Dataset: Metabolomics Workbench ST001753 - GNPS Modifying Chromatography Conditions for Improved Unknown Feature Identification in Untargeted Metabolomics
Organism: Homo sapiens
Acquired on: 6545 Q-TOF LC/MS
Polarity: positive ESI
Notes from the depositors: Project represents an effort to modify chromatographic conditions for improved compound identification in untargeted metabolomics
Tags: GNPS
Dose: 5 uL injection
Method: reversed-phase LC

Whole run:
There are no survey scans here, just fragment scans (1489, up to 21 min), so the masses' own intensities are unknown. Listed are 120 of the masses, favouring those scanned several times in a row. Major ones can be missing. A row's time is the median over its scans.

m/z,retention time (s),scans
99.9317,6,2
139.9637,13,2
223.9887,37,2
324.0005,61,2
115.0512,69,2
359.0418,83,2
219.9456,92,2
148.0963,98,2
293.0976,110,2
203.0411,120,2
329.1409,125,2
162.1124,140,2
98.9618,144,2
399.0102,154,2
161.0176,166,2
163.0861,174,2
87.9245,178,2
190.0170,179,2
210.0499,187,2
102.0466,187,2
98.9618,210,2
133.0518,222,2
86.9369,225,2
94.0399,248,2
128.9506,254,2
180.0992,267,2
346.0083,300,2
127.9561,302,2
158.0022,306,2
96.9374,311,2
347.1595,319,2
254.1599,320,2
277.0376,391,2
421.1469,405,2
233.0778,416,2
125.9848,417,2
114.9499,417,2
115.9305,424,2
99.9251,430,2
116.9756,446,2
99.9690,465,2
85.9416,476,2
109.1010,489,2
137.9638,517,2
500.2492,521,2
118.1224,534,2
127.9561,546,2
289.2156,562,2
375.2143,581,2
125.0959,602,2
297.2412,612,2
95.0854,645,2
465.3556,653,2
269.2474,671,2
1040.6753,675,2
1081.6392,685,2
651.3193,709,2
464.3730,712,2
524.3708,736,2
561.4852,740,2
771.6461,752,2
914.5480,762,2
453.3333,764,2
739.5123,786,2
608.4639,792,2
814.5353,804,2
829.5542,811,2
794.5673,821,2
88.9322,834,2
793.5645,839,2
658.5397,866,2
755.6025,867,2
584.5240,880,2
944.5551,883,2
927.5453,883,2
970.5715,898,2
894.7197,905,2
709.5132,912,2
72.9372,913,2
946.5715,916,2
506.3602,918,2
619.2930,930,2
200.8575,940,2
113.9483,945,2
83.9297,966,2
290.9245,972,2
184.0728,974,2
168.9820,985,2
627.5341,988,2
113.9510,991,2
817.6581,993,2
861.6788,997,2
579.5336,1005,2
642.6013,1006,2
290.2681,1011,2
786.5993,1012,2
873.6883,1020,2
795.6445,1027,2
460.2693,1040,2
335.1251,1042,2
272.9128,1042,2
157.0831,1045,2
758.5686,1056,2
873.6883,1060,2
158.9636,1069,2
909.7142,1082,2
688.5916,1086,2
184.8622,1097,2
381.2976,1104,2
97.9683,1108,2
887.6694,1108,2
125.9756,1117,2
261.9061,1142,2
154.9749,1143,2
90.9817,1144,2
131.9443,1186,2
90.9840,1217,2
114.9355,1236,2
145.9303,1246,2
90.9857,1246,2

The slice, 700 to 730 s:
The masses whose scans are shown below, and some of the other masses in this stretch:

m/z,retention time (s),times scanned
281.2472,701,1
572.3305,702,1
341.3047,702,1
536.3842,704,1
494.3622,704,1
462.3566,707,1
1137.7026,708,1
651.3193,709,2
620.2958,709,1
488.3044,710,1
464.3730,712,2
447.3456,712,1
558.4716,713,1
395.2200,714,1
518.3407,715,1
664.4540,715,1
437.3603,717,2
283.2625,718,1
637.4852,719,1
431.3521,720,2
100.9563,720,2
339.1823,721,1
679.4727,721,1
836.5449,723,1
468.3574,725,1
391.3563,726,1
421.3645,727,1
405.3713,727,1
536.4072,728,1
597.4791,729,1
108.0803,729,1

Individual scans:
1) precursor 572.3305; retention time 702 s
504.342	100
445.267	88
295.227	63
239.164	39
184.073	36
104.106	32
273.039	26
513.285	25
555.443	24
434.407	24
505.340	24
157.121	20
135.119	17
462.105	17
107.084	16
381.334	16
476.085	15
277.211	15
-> Small ions: 104.106 C5H14NO+.

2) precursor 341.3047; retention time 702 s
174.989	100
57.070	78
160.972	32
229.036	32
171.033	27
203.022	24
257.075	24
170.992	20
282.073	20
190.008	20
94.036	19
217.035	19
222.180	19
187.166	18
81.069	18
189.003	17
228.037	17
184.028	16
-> Ion formula probably C21H41O3+. Much of the strong signal is not assigned to this ion.

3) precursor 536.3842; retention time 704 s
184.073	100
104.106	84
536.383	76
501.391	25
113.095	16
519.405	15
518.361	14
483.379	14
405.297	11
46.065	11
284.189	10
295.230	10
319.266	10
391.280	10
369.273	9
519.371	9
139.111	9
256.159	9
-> Small ions: 104.106 C5H14NO+, 46.065 C2H8N+.

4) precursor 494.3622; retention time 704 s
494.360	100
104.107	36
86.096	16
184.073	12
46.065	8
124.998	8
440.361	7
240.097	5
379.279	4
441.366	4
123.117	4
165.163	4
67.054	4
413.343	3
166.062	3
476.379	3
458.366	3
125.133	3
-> Tentatively the lipid LPC O-17:1 (C25H52NO6P, [M+H]+).
Peak assignments:
  494.360 = C25H53NO6P+ precursor
  240.097 = C8H19NO5P+
  184.073 = C5H15NO4P+
  166.062 = C5H13NO3P+
  165.163 = C12H21+
  125.133 = C9H17+
  123.117 = C9H15+
  104.107 = C5H14NO+
  86.096 = C5H12N+
  67.054 = C5H7+
  46.065 = C2H8N+

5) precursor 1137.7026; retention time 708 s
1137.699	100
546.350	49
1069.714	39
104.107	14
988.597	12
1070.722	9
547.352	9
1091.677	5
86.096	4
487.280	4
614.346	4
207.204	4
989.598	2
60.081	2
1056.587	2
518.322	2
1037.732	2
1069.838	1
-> Small ions: 104.107 C5H14NO+, 86.096 C5H12N+.

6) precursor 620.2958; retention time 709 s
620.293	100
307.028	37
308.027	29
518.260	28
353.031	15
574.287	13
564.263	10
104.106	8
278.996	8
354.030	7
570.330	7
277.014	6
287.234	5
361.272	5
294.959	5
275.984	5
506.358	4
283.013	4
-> Mass differences fit CH2O2 to 574.287. Small ions: 104.106 C5H14NO+.

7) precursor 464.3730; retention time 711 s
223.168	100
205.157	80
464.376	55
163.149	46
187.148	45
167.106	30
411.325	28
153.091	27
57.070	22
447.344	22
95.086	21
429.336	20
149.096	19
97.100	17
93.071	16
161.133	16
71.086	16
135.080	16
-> Ion formula probably C28H50NO4+.
Peak assignments:
  464.376 = C28H50NO4+ precursor
  447.344 = C28H47O4+ (loss of NH3)
  429.336 = C28H45O3+ (loss of H2O + NH3)
  411.325 = C28H43O2+ (loss of 2 H2O + NH3)
  223.168 = C14H23O2+
  205.157 = C14H21O+
  187.148 = C14H19+
  167.106 = C10H15O2+
  163.149 = C12H19+
  161.133 = C12H17+
  153.091 = C9H13O2+
  149.096 = C10H13O+
  135.080 = C9H11O+
  97.100 = C7H13+
  95.086 = C7H11+
  93.071 = C7H9+
  71.086 = C5H11+
  57.070 = C4H9+

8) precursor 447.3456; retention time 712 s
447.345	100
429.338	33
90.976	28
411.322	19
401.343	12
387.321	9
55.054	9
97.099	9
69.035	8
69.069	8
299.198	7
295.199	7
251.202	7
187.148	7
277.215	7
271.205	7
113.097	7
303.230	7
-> Ion formula probably C28H47O4+.

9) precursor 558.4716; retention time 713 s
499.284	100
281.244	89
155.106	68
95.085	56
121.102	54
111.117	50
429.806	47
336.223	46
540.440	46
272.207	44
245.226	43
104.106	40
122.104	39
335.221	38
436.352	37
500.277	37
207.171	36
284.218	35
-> Small ions: 121.102 C9H13+, 111.117 C8H15+, 104.106 C5H14NO+, 95.085 C7H11+.

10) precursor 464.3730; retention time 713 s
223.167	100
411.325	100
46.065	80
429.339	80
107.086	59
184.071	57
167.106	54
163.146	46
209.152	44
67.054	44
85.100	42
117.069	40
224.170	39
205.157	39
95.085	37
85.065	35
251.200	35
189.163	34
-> Small ions: 107.086 C8H11+, 85.100 C6H13+, 67.054 C5H7+, 46.065 C2H8N+.

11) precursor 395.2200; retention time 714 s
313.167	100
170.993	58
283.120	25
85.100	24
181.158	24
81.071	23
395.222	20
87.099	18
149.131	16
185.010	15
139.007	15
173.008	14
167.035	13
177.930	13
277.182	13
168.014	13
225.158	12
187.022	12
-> Small ions: 85.100 C6H13+, 81.071 C6H9+.

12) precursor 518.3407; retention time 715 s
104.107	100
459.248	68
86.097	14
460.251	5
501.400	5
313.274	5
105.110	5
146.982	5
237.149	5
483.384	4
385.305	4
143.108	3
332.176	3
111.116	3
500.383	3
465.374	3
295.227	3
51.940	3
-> Small ions: 104.107 C5H14NO+, 86.097 C5H12N+.

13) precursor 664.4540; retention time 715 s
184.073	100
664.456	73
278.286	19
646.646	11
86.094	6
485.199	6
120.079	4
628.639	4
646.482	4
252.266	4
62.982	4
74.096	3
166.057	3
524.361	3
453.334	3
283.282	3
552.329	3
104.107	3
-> Ion formula probably C34H67NO9P+.
Peak assignments:
  664.456 = C34H67NO9P+ precursor
  184.073 = C5H15NO4P+
Possible structures (probability):
  COCCCCCCCCCCCC(=O)OCC(COP(=O)([O-])OCC[N+](C)(C)C)OC(=O)CCCCCCCCCCCOC as [M+H-H2O]+: 0.05
  CCCCCCCCCCCCCCCC(=O)OCCC(COP(=O)(O)OCC[N+](C)(C)C)OC(=O)CCCCCCCC=O as [M]+: 0.05
  other: 0.90

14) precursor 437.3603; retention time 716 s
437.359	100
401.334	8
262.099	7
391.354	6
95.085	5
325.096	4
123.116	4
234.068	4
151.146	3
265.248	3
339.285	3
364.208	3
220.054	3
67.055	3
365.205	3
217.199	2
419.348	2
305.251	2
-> Mass differences fit H2O to 419.348, CH2O2 to 391.354. Small ions: 67.055 C5H7+.

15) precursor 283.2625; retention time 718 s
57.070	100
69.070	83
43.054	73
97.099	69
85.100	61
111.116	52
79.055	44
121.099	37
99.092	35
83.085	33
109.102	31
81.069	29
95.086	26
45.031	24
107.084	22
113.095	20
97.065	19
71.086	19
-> Tentatively the lipid FA 18:1 (C18H34O2, [M+H]+).
Peak assignments:
  113.095 = C7H13O+
  111.116 = C8H15+
  109.102 = C8H13+
  97.065 = C6H9O+
  95.086 = C7H11+
  83.085 = C6H11+
  81.069 = C6H9+
  79.055 = C6H7+
  71.086 = C5H11+
  69.070 = C5H9+
  57.070 = C4H9+
  43.054 = C3H7+

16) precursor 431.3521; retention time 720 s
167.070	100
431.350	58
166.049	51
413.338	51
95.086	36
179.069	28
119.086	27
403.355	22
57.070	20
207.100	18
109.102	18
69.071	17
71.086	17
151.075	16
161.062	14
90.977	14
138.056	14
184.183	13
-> Likely formula C28H46O3 ([M+H]+, ion C28H47O3+).
Peak assignments:
  431.350 = C28H47O3+ precursor
  413.338 = C28H45O2+ (loss of H2O)
  403.355 = C27H47O2+ (loss of CO)
  207.100 = C12H15O3+
  179.069 = C10H11O3+
  167.070 = C9H11O3+
  151.075 = C9H11O2+
  119.086 = C9H11+
  109.102 = C8H13+
  95.086 = C7H11+
  71.086 = C5H11+
  69.071 = C5H9+
  57.070 = C4H9+
Possible structures for C28H46O3 [M+H]+ (probability):
  CC(=CCC1=C(O)C(C)=C(C)C(=O)C1=O)CCCC(C)CCCC(C)CCCC(C)C: 0.19
  Cc1c(O)cc2c(c1C=O)OC(C)(CCCC(C)CCCC(C)CCCC(C)C)CC2: 0.11
  Cc1c(O)cc2c(c1C)OC(C)(CCCC(C)CCCC(C)CCCC(C)C)CC2=O: 0.10
  CC1=C(C)C2=C(CCC(C)(CCCC(C)CCCC(C)CCCC(C)C)O2)C(=O)C1=O: 0.06
  Cc1cc(O)c(C=O)c2c1OC(C)(CCCC(C)CCCC(C)CCCC(C)C)CC2: 0.05
  other: 0.49

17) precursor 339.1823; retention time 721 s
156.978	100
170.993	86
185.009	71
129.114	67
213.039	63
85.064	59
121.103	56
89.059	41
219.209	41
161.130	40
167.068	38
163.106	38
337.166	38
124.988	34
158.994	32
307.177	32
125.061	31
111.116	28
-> Small ions: 111.116 C8H15+, 89.059 C4H9O2+.

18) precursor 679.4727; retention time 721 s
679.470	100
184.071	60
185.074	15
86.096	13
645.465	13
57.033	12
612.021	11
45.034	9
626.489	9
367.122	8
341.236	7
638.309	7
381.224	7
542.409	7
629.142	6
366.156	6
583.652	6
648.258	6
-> Small ions: 86.096 C5H12N+, 57.033 C3H5O+, 45.034 C2H5O+.

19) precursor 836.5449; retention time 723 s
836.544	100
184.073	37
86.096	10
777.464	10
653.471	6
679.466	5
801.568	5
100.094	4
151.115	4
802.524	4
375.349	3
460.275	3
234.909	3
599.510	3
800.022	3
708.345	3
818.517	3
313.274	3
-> Ion formula probably C46H79NO10P+. Class: Glycerophospholipids.
Peak assignments:
  836.544 = C46H79NO10P+ precursor
  777.464 = C43H70O10P+ (loss of C3H9N)
  679.466 = C39H68O7P+
  313.274 = C19H37O3+
  184.073 = C5H15NO4P+
  86.096 = C5H12N+

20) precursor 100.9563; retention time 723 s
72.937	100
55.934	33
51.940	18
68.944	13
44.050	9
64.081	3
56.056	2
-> Likely inorganic or metal-containing ion.

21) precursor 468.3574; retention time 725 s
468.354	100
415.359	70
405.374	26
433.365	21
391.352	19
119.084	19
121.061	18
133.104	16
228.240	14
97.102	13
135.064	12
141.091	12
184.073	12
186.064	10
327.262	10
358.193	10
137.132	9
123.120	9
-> Small ions: 137.132 C10H17+.

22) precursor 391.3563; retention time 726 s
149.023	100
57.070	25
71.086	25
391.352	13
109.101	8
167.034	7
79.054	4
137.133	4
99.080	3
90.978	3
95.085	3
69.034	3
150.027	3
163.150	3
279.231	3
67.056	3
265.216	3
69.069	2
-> Small ions: 109.101 C8H13+, 71.086 C5H11+, 57.070 C4H9+.

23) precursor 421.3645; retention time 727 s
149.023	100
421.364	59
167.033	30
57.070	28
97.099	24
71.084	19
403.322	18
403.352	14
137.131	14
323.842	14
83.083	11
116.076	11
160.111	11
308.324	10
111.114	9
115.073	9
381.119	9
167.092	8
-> Mass differences fit H2O to 403.352. Small ions: 71.084 C5H11+, 57.070 C4H9+.

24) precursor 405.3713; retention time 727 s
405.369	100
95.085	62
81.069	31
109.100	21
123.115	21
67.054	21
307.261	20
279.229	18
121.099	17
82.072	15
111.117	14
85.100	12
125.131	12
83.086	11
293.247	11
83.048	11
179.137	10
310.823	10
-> Formula candidates: C27H49O2+ 0.40. Small ions: 111.117 C8H15+, 95.085 C7H11+, 83.086 C6H11+, 67.054 C5H7+.

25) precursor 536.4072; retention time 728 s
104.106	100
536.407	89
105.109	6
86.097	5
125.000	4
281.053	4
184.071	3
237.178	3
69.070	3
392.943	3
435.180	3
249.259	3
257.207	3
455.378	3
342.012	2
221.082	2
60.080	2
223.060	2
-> Likely formula C28H58NO6P ([M+H]+, ion C28H59NO6P+). Class: Glycerophospholipids.
Peak assignments:
  536.407 = C28H59NO6P+ precursor
  125.000 = C2H6O4P+
  104.106 = C5H14NO+
  86.097 = C5H12N+

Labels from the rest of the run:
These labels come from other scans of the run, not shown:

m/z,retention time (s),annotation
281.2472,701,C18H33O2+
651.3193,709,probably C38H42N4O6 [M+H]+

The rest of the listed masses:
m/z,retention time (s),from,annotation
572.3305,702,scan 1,not assigned
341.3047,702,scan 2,tentatively C21H41O3+ (the spectrum may be mixed)
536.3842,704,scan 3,not assigned
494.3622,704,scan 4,"tentatively LPC O-17:1, C25H52NO6P [M+H]+"
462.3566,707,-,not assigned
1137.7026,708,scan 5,not assigned
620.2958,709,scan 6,not assigned
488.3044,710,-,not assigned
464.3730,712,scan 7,tentatively C28H50NO4+
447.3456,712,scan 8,tentatively C28H47O4+
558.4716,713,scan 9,not assigned
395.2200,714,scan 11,not assigned
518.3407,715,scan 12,not assigned
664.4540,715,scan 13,tentatively C34H67NO9P+
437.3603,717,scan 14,not assigned
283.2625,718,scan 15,"tentatively FA 18:1, C18H34O2 [M+H]+"
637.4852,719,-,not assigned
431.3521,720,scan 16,probably C28H46O3 [M+H]+
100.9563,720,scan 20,probably an inorganic or metal-containing ion
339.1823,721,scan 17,not assigned
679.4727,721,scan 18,not assigned
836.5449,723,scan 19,tentatively C46H79NO10P+
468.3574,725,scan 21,not assigned
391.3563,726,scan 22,not assigned
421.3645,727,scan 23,not assigned
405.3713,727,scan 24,not assigned
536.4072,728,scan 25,probably C28H58NO6P [M+H]+
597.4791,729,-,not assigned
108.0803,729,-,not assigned